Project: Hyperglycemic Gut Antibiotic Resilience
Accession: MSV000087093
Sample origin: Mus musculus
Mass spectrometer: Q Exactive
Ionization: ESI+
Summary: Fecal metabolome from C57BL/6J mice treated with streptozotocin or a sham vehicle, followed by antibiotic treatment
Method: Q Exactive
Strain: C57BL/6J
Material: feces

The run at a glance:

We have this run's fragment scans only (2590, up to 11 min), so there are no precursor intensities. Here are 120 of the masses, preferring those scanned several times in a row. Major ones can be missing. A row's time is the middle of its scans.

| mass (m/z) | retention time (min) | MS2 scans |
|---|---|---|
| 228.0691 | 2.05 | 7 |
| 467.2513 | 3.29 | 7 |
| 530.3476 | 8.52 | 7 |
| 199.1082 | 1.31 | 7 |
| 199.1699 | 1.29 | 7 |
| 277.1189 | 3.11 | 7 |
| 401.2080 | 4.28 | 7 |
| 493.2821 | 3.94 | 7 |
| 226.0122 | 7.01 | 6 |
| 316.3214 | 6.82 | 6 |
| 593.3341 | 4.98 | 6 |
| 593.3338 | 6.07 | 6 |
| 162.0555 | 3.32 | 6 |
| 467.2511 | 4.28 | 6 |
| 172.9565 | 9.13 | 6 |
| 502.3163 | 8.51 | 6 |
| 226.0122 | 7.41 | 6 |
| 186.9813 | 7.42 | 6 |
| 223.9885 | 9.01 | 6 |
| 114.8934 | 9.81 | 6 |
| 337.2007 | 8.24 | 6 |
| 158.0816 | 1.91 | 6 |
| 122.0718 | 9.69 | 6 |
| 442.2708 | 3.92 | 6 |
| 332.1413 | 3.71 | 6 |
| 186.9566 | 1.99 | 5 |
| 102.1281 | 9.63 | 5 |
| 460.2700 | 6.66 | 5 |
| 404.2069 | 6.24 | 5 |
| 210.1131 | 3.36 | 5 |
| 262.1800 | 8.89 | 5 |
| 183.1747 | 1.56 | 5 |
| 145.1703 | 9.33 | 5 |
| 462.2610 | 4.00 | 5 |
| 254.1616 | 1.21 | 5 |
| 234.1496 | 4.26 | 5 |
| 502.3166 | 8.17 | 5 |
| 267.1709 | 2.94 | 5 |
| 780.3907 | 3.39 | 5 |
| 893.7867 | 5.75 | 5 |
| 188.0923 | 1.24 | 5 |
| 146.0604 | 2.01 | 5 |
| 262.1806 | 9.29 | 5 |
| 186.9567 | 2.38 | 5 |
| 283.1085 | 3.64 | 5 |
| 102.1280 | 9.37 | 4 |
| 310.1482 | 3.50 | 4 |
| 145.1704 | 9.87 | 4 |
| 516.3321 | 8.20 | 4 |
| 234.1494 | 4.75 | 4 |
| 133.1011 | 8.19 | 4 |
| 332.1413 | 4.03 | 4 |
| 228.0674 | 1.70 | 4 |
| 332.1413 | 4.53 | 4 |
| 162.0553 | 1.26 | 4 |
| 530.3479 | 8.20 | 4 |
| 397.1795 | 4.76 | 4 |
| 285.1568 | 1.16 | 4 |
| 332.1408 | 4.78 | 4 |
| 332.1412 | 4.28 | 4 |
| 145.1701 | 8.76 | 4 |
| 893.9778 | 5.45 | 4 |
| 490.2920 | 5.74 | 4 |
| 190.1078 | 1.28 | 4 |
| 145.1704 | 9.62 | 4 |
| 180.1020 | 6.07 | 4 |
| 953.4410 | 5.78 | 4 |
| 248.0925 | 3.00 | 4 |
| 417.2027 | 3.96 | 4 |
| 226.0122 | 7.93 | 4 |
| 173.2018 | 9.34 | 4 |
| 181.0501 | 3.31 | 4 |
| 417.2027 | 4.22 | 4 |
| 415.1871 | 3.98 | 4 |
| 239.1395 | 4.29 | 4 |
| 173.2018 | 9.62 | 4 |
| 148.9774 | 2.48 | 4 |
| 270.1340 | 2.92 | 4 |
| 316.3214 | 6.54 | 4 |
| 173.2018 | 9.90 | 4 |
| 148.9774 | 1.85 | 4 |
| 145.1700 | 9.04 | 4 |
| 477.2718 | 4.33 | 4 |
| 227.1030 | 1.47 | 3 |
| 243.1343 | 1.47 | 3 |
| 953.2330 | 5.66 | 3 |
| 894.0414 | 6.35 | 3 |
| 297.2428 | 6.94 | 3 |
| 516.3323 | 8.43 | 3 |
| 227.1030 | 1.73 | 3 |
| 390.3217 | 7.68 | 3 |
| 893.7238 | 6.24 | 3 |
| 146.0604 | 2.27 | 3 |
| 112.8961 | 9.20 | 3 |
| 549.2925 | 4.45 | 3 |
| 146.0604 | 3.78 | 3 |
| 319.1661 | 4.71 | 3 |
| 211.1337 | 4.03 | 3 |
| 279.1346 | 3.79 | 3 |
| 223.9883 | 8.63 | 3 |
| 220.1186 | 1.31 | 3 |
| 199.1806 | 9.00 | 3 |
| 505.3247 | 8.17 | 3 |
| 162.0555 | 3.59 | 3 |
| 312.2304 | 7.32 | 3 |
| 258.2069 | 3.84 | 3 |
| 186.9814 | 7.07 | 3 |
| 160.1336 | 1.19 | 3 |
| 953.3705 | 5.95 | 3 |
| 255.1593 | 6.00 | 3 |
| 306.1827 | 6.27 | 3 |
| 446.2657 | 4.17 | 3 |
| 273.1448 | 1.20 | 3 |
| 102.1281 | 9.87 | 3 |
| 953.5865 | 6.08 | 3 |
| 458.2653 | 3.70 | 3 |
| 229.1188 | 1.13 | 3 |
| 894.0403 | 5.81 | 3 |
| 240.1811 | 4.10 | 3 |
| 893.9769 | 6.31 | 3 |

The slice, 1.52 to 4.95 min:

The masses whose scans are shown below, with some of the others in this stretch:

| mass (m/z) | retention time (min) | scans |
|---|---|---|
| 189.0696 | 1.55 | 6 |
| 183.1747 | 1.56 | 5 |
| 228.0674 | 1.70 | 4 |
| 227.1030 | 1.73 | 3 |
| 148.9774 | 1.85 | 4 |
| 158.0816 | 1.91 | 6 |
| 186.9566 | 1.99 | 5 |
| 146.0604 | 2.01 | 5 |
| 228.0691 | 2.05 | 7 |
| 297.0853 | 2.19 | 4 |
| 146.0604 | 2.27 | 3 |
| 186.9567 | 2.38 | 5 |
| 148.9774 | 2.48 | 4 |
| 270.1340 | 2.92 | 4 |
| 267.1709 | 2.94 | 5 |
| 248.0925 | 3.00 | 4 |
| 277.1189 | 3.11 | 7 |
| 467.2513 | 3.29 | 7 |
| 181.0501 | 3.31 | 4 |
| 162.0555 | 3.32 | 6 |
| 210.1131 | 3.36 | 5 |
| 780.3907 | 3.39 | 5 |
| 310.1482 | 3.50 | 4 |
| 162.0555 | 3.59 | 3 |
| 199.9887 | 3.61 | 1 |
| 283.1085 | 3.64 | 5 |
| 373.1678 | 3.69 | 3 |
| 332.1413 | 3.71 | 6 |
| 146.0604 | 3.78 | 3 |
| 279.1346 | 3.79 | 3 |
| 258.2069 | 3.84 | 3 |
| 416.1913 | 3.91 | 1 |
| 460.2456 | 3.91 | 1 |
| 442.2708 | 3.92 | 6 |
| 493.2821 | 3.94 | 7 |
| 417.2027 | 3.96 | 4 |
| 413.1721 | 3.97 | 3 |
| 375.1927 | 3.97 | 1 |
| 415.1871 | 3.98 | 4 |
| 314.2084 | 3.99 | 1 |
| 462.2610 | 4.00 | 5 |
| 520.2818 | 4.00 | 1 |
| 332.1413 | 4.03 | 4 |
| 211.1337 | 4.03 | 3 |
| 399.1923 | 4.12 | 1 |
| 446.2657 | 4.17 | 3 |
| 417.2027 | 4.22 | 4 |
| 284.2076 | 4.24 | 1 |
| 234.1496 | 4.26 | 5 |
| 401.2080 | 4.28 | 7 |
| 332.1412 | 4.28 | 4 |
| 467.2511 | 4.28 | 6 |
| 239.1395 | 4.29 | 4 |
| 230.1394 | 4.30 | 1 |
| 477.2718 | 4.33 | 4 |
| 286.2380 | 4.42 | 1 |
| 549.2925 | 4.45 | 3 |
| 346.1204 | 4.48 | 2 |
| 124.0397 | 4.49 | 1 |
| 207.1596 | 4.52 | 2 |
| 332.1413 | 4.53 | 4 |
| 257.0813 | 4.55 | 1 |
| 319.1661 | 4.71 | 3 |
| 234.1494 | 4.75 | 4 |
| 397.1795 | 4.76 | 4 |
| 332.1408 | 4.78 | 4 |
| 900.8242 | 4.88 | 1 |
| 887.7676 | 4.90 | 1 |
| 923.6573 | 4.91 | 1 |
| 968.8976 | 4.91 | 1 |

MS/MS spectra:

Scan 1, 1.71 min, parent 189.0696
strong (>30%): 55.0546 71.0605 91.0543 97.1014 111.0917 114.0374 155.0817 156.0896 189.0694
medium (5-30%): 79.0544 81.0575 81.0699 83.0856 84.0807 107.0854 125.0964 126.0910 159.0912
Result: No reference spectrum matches. Tentative formulas, best first: C7H13N2O2S+ 0.62. Assuming C7H13N2O2S+: assigned ions: 155.0817 C7H11N2O2+, 126.0910 C7H12NO+, 114.0374 C5H8NS+, 111.0917 C6H11N2+, 97.1014 C7H13+, 91.0543 C7H7+, 84.0807 C5H10N+, 83.0856 C6H11+, 81.0699 C6H9+, 79.0544 C6H7+, 71.0605 C3H7N2+, 55.0546 C4H7+. Losses from the precursor: H2S to 155.0817, C2H5NO2 to 114.0374.

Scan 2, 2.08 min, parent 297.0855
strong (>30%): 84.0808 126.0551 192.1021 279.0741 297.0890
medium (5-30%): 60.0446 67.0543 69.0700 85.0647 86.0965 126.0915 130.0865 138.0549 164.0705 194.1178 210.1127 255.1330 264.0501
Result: The ion is C14H12F3N2O2+. Confidence 0.99. Likely class: Benzene and substituted derivatives.
Fragment ions:
- 60.0446 = C2H6NO+
- 67.0543 = C5H7+
- 69.0700 = C5H9+
- 84.0808 = C5H10N+
- 85.0647 = C5H9O+
- 126.0551 = C6H8NO2+
- 138.0549 = C7H8NO2+
- 164.0705 = C9H10NO2+
- 279.0741 = C14H10F3N2O+ (H2O lost)

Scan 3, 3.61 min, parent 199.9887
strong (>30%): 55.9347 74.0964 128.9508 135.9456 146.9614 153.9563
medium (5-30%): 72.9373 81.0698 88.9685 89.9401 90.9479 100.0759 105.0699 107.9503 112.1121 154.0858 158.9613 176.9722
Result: Likely inorganic or metal-containing ion. Confidence 0.80.

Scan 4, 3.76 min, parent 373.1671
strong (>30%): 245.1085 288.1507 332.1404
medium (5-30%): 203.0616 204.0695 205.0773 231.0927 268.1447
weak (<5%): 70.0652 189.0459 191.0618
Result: Tentative composition C19H22FN4O3+. Confidence 0.73.
Fragment ions:
- 70.0652 = C4H8N+
- 189.0459 = C10H6FN2O+
- 203.0616 = C11H8FN2O+
- 204.0695 = C11H9FN2O+•
- 205.0773 = C11H10FN2O+
- 332.1404 = C17H19FN3O3+ (C2H3N lost)

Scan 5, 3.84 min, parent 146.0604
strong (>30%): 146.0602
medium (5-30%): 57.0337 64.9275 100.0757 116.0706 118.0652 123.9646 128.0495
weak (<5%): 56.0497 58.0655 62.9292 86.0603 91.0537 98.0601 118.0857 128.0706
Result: The ion is C9H8NO+.

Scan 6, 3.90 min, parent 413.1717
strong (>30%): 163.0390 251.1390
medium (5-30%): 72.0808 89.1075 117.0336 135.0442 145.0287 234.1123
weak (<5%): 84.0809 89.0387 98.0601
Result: [M+H]+ of C22H24N2O6; best candidate, uncertain: Dicaffeoylputrescine, O=C(C=Cc1ccc(O)c(O)c1)NCCCCNC(=O)C=Cc1ccc(O)c(O)c1. Confidence 0.64. Likely class: Cinnamic acids and derivatives.
Fragment ions:
- 72.0808 = C4H10N+
- 84.0809 = C5H10N+
- 89.0387 = C7H5+
- 89.1075 = C4H13N2+
- 117.0336 = C8H5O+
- 135.0442 = C8H7O2+
- 145.0287 = C9H5O2+
- 163.0390 = C9H7O3+
- 234.1123 = C13H16NO3+
- 251.1390 = C13H19N2O3+
Structure candidates for C22H24N2O6 [M+H]+, most likely first:
- 0.64 Dicaffeoylputrescine, O=C(C=Cc1ccc(O)c(O)c1)NCCCCNC(=O)C=Cc1ccc(O)c(O)c1
- 0.36 something else

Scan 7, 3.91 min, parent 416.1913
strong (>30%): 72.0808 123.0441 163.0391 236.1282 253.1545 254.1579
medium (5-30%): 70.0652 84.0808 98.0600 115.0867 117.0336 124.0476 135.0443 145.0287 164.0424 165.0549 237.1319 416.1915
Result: C22H27N2O6+; most likely C22H26N2O6 as [M+H]+. No structure assigned. What was isolated is the M+1 isotope of that ion. Confidence 0.75.

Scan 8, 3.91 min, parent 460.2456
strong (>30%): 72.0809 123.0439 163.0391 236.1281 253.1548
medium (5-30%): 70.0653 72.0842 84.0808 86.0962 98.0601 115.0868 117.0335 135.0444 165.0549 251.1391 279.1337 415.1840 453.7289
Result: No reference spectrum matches. Tentative formulas, best first: C24H34N3O6+ 0.56. The first would be C24H33N3O6 as [M+H]+. Assuming C24H34N3O6+: peaks explained: 279.1337 C14H19N2O4+, 253.1548 C13H21N2O3+, 251.1391 C13H19N2O3+, 236.1281 C13H18NO3+, 165.0549 C9H9O3+, 163.0391 C9H7O3+, 135.0444 C8H7O2+, 123.0439 C7H7O2+, 117.0335 C8H5O+, 115.0868 C5H11N2O+, 98.0601 C5H8NO+, 86.0962 C5H12N+, 84.0808 C5H10N+, 72.0809 C4H10N+, 70.0653 C4H8N+.

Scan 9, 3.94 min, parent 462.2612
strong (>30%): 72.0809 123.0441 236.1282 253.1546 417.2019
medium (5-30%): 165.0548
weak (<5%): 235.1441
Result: Tentative composition C24H36N3O6+. Confidence 0.63.
Fragment ions:
- 72.0809 = C4H10N+
- 123.0441 = C7H7O2+
- 165.0548 = C9H9O3+
- 236.1282 = C13H18NO3+
- 253.1546 = C13H21N2O3+
- 417.2019 = C22H29N2O6+ (C2H7N lost)

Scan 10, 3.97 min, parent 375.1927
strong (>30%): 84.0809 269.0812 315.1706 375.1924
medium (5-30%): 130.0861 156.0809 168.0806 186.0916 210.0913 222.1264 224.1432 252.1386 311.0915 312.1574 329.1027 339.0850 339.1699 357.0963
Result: C20H27N2O5+; most likely C20H26N2O5 as [M+H]+. No structure assigned. A better scan would help confirm this. Confidence 0.83.
Fragment ions:
- 84.0809 = C5H10N+
- 130.0861 = C6H12NO2+
- 156.0809 = C11H10N+
- 168.0806 = C12H10N+
- 186.0916 = C12H12NO+
- 210.0913 = C14H12NO+
- 224.1432 = C16H18N+
- 252.1386 = C17H18NO+
- 315.1706 = C18H23N2O3+ (C2H4O2 lost)
- 339.1699 = C20H23N2O3+ (2 H2O lost)
- 375.1924 = precursor

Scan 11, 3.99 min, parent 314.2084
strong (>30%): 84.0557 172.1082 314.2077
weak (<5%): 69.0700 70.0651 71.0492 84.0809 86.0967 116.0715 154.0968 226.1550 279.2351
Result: C15H28N3O4+; most likely C15H27N3O4 as [M+H]+. No structure assigned. Confidence 0.74.
Fragment ions:
- 71.0492 = C4H7O+
- 84.0557 = C3H6N3+
- 84.0809 = C5H10N+
- 86.0967 = C5H12N+
- 172.1082 = C7H14N3O2+
- 226.1550 = C11H20N3O2+ (C4H8O2 lost)
- 314.2077 = precursor
Structure candidates for C15H27N3O4 [M+H]+, most likely first:
- 0.45 CC(C)=CCCC(C(=O)O)C1CN(CC(O)CCO)C(=N)N1
- 0.03 CC(C)CC1CC(C(=O)O)C2CN(CC(O)CCO)C(=N)N12 (in silico)
- 0.52 something else

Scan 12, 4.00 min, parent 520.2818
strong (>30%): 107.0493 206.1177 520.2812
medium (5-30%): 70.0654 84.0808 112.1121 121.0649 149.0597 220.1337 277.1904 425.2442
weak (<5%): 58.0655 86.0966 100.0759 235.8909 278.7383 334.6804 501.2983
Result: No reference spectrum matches. Tentative formulas, best first: C30H38N3O5+ 0.26. Low-mass fragments fit 121.0649 C8H9O+, 112.1121 C7H14N+, 107.0493 C7H7O+, 86.0966 C5H12N+, 84.0808 C5H10N+, 70.0654 C4H8N+.

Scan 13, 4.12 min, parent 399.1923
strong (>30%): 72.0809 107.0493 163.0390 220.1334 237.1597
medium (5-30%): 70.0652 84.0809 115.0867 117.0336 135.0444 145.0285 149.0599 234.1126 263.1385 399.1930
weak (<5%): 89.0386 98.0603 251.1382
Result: C22H27N2O5+; most likely C22H26N2O5 as [M+H]+. No structure assigned. Confidence 0.98. Likely class: Cinnamic acids and derivatives.
Fragment ions:
- 70.0652 = C4H8N+
- 72.0809 = C4H10N+
- 84.0809 = C5H10N+
- 89.0386 = C7H5+
- 98.0603 = C5H8NO+
- 107.0493 = C7H7O+
- 115.0867 = C5H11N2O+
- 117.0336 = C8H5O+
- 135.0444 = C8H7O2+
- 145.0285 = C9H5O2+
- 149.0599 = C9H9O2+
- 163.0390 = C9H7O3+
- 220.1334 = C13H18NO2+
- 234.1126 = C13H16NO3+
- 237.1597 = C13H21N2O2+
- 251.1382 = C13H19N2O3+
- 263.1385 = C14H19N2O3+
- 399.1930 = precursor
Structure candidates for C22H26N2O5 [M+H]+, most likely first:
- 0.22 O=C(C=Cc1ccc(O)c(O)c1)NCCCCNC(=O)CCc1ccc(O)cc1 (in silico)
- 0.78 something else

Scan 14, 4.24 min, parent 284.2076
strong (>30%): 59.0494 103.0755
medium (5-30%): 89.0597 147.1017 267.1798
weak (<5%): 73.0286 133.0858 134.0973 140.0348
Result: Formula C12H26O6, ion [M+NH4]+. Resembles 2,5,8,11,14,17-Hexaoxaoctadecane (COCCOCCOCCOCCOCCOC) but not peak for peak; possibly an isomer. (Organic oxygen compounds / Organooxygen compounds).
Fragment ions:
- 59.0494 = C3H7O+
- 89.0597 = C4H9O2+
- 103.0755 = C5H11O2+
- 147.1017 = C7H15O3+

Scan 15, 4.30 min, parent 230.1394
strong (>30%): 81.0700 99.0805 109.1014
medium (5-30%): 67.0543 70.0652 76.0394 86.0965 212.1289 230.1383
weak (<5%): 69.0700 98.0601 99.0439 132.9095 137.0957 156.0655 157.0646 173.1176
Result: The ion is C11H20NO4+. Confidence 1.00. Likely class: Carboxylic acids and derivatives.
Fragment ions:
- 67.0543 = C5H7+
- 70.0652 = C4H8N+
- 76.0394 = C2H6NO2+
- 81.0700 = C6H9+
- 86.0965 = C5H12N+
- 99.0439 = C5H7O2+
- 99.0805 = C6H11O+
- 109.1014 = C8H13+
- 137.0957 = C9H13O+ (C2H7NO3 lost)
- 156.0655 = C7H10NO3+ (C4H10O lost)
- 173.1176 = C9H17O3+ (C2H3NO lost)
- 212.1289 = C11H18NO3+ (H2O lost)
- 230.1383 = precursor

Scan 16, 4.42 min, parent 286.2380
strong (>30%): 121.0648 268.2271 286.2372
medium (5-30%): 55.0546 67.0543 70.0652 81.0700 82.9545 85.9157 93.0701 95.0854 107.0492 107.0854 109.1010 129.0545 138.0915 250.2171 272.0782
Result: Level 4: C16H31NO3 | [M+H]+.
Fragment ions:
- 55.0546 = C4H7+
- 67.0543 = C5H7+
- 70.0652 = C4H8N+
- 81.0700 = C6H9+
- 93.0701 = C7H9+
- 95.0854 = C7H11+
- 107.0492 = C7H7O+
- 107.0854 = C8H11+
- 109.1010 = C8H13+
- 121.0648 = C8H9O+
- 129.0545 = C6H9O3+
- 138.0915 = C8H12NO+
- 250.2171 = C16H28NO+ (2 H2O lost)
- 268.2271 = C16H30NO2+ (H2O lost)
- 286.2372 = precursor

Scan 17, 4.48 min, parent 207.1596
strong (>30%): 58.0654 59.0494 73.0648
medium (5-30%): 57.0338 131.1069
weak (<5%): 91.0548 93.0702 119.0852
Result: C10H23O4+; most likely C10H22O4 as [M+H]+. No structure assigned. Confidence 0.96. Likely class: Organooxygen compounds.
Fragment ions:
- 57.0338 = C3H5O+
- 59.0494 = C3H7O+
- 73.0648 = C4H9O+
- 91.0548 = C7H7+
- 93.0702 = C7H9+
- 119.0852 = C9H11+
- 131.1069 = C7H15O2+ (C3H8O2 lost)
Structure candidates for C10H22O4 [M+H]+, most likely first:
- 0.44 COCC(C)OCC(C)OCC(C)O
- 0.04 2-[2-(2-methoxypropoxy)propoxy]propan-1-ol, COC(C)COC(C)COC(C)CO
- 0.52 something else

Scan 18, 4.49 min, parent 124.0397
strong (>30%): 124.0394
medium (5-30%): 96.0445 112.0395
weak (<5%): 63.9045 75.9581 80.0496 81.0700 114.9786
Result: C6H6NO2+; most likely C6H5NO2 as [M+H]+. No structure assigned. Confidence 0.76.
Fragment ions:
- 80.0496 = C5H6N+ (CO2 lost)
- 96.0445 = C5H6NO+ (CO lost)
- 124.0394 = precursor

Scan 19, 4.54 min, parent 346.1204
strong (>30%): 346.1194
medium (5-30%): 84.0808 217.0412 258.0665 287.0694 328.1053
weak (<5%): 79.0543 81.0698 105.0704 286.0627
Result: [M+H]+ of C17H16FN3O4, probably 3-oxociprofloxacin, O=C1CN(c2cc3c(cc2F)c(=O)c(C(=O)O)cn3C2CC2)CCN1. Confidence 0.73. Likely class: Quinolines and derivatives.
Fragment ions:
- 79.0543 = C6H7+
- 81.0698 = C6H9+
- 84.0808 = C5H10N+
- 217.0412 = C11H6FN2O2+
- 286.0627 = C14H9FN3O3+ (C3H8O lost)
- 287.0694 = C14H10FN3O3+•
- 346.1194 = precursor
Structure candidates for C17H16FN3O4 [M+H]+, most likely first:
- 0.73 3-oxociprofloxacin, O=C1CN(c2cc3c(cc2F)c(=O)c(C(=O)O)cn3C2CC2)CCN1
- 0.27 something else

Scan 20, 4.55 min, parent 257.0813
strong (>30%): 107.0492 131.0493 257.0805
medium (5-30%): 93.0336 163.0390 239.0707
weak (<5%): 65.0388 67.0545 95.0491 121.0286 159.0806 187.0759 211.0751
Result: C15H13O4+; most likely C15H12O4 as [M+H]+. No structure assigned. Confidence 0.84.
Fragment ions:
- 93.0336 = C6H5O+
- 107.0492 = C7H7O+
- 121.0286 = C7H5O2+
- 131.0493 = C9H7O+
- 159.0806 = C11H11O+ (C4H2O3 lost)
- 163.0390 = C9H7O3+ (C6H6O lost)
- 211.0751 = C14H11O2+ (CH2O2 lost)
- 239.0707 = C15H11O3+ (H2O lost)
- 257.0805 = precursor
Structure candidates for C15H12O4 [M+H]+, most likely first:
- 0.06 2-(4-hydroxyphenyl)-2H-chromene-5,7-diol, Oc1ccc(C2C=Cc3c(O)cc(O)cc3O2)cc1 (in silico)
- 0.04 3-(4-hydroxyphenyl)-4H-chromene-5,7-diol, Oc1ccc(C2=COc3cc(O)cc(O)c3C2)cc1
- 0.90 something else

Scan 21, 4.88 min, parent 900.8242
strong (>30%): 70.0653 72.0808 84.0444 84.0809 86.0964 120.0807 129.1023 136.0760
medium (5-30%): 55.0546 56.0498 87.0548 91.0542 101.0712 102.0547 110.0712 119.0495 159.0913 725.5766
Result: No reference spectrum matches. Formula: undetermined. Low-mass fragments fit 159.0913 C10H11N2+, 136.0760 C8H10NO+, 129.1023 C6H13N2O+, 120.0807 C8H10N+, 110.0712 C5H8N3+, 102.0547 C4H8NO2+, 101.0712 C4H9N2O+, 91.0542 C7H7+, 87.0548 C3H7N2O+, 86.0964 C5H12N+, 84.0809 C5H10N+, 84.0444 C4H6NO+, 72.0808 C4H10N+, 70.0653 C4H8N+, 56.0498 C3H6N+, 55.0546 C4H7+. Commonly read as 136.0760 (tyrosine immonium), 120.0807 (phenylalanine immonium), 110.0712 (histidine immonium), though other structures fit.

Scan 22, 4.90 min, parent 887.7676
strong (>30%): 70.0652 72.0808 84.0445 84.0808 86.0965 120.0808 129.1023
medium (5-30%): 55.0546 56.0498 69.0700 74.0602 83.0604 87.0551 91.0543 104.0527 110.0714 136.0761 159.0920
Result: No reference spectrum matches. Formula: undetermined. Low-mass fragments fit 159.0920 C10H11N2+, 136.0761 C8H10NO+, 129.1023 C6H13N2O+, 120.0808 C8H10N+, 110.0714 C5H8N3+, 91.0543 C7H7+, 87.0551 C3H7N2O+, 86.0965 C5H12N+, 84.0808 C5H10N+, 84.0445 C4H6NO+, 83.0604 C4H7N2+, 74.0602 C3H8NO+, 72.0808 C4H10N+, 70.0652 C4H8N+, 69.0700 C5H9+, 56.0498 C3H6N+, 55.0546 C4H7+. Commonly read as 136.0761 (tyrosine immonium), 120.0808 (phenylalanine immonium), 110.0714 (histidine immonium), though other structures fit.

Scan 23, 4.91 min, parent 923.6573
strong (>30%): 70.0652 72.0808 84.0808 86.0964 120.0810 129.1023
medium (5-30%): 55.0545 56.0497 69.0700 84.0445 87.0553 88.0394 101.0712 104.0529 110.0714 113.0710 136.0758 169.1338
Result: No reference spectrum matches. Formula: undetermined. Low-mass fragments fit 169.1338 C9H17N2O+, 136.0758 C8H10NO+, 129.1023 C6H13N2O+, 120.0810 C8H10N+, 113.0710 C5H9N2O+, 110.0714 C5H8N3+, 101.0712 C4H9N2O+, 88.0394 C3H6NO2+, 87.0553 C3H7N2O+, 86.0964 C5H12N+, 84.0808 C5H10N+, 84.0445 C4H6NO+, 72.0808 C4H10N+, 70.0652 C4H8N+, 69.0700 C5H9+, 56.0497 C3H6N+, 55.0545 C4H7+. Commonly read as 136.0758 (tyrosine immonium), 120.0810 (phenylalanine immonium), 110.0714 (histidine immonium), though other structures fit.

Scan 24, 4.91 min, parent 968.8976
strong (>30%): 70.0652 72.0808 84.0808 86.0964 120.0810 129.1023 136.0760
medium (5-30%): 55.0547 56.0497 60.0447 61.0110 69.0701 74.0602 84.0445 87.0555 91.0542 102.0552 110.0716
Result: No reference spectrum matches. Formula: undetermined. Low-mass fragments fit 136.0760 C8H10NO+, 129.1023 C6H13N2O+, 120.0810 C8H10N+, 102.0552 C4H8NO2+, 91.0542 C7H7+, 87.0555 C3H7N2O+, 86.0964 C5H12N+, 84.0808 C5H10N+, 84.0445 C4H6NO+, 74.0602 C3H8NO+, 72.0808 C4H10N+, 70.0652 C4H8N+, 69.0701 C5H9+, 60.0447 C2H6NO+, 56.0497 C3H6N+, 55.0547 C4H7+. Commonly read as 136.0760 (tyrosine immonium), 120.0810 (phenylalanine immonium), 91.0542 (benzyl or tropylium), though other structures fit.

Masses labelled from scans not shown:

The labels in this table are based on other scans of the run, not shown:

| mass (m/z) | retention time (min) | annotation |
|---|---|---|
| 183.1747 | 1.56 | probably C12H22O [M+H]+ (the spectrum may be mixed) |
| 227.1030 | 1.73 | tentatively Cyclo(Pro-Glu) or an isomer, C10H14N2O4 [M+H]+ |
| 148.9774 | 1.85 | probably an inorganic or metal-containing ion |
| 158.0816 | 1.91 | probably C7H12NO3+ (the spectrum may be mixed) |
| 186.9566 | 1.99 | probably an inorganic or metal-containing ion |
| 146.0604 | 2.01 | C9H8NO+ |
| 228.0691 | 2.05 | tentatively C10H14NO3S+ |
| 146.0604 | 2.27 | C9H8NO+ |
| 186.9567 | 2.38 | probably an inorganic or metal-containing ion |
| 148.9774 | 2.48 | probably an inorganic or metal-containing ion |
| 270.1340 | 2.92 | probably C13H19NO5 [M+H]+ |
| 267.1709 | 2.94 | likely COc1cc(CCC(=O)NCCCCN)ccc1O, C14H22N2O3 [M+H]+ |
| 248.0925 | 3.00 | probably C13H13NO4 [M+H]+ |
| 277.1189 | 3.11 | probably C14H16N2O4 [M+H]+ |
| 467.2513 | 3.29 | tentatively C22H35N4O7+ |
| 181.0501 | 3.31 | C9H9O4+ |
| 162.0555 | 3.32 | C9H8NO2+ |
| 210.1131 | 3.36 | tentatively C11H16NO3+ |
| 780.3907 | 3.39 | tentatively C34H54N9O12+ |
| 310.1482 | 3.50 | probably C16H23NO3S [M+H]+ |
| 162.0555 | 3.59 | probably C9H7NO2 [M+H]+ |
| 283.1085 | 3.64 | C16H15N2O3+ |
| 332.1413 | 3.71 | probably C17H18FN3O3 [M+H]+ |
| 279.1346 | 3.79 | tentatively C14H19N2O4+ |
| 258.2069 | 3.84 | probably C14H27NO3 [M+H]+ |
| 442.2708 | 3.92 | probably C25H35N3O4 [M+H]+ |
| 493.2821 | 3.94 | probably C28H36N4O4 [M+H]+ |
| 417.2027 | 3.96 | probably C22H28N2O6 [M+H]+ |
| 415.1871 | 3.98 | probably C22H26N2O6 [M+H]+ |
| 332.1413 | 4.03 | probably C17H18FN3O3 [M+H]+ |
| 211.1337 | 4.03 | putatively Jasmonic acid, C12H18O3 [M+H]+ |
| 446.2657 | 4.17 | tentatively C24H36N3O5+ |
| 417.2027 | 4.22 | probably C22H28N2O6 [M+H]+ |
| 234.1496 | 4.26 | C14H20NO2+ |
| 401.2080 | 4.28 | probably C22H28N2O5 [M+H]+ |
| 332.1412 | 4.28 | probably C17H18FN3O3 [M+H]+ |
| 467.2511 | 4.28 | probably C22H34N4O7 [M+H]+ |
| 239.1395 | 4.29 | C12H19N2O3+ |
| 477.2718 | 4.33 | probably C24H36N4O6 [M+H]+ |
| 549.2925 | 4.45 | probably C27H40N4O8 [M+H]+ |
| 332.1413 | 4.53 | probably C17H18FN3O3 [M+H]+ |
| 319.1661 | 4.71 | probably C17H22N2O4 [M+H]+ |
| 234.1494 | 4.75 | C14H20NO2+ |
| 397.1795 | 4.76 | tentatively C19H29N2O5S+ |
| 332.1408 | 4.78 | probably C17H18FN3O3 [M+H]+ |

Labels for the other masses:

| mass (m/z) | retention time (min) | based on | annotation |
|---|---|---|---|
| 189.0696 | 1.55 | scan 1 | unassigned |
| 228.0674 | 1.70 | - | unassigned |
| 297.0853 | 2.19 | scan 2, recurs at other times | C14H12F3N2O2+ (perhaps background, or a peak's tail) |
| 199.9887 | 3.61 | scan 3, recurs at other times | probably an inorganic or metal-containing ion (perhaps background, or a peak's tail) |
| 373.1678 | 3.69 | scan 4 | tentatively C19H22FN4O3+ |
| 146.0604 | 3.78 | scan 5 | probably C9H8NO+ |
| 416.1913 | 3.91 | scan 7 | perhaps an isotope peak of C22H27N2O6+ |
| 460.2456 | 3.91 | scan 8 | unassigned |
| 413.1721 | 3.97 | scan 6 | tentatively Dicaffeoylputrescine, C22H24N2O6 [M+H]+ |
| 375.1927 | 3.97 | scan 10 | probably C20H26N2O5 [M+H]+ |
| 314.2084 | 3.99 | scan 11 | probably C15H27N3O4 [M+H]+ |
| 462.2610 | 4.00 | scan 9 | tentatively C24H36N3O6+ |
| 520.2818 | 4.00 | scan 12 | unassigned |
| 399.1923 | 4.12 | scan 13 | probably C22H26N2O5 [M+H]+ |
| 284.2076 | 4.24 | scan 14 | tentatively 2,5,8,11,14,17-Hexaoxaoctadecane or an isomer, C12H26O6 [M+NH4]+, usually a lab contaminant |
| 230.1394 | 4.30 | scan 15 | C11H20NO4+ |
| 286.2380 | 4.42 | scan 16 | probably C16H31NO3 [M+H]+ |
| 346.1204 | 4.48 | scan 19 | likely 3-oxociprofloxacin, C17H16FN3O4 [M+H]+ |
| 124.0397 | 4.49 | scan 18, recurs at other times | probably C6H5NO2 [M+H]+ (perhaps background, or a peak's tail) |
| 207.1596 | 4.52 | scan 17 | probably C10H22O4 [M+H]+ |
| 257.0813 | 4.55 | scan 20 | probably C15H12O4 [M+H]+ |
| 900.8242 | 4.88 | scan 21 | unassigned |
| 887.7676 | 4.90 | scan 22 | unassigned |
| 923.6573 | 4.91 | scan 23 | unassigned |
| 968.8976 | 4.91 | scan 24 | unassigned |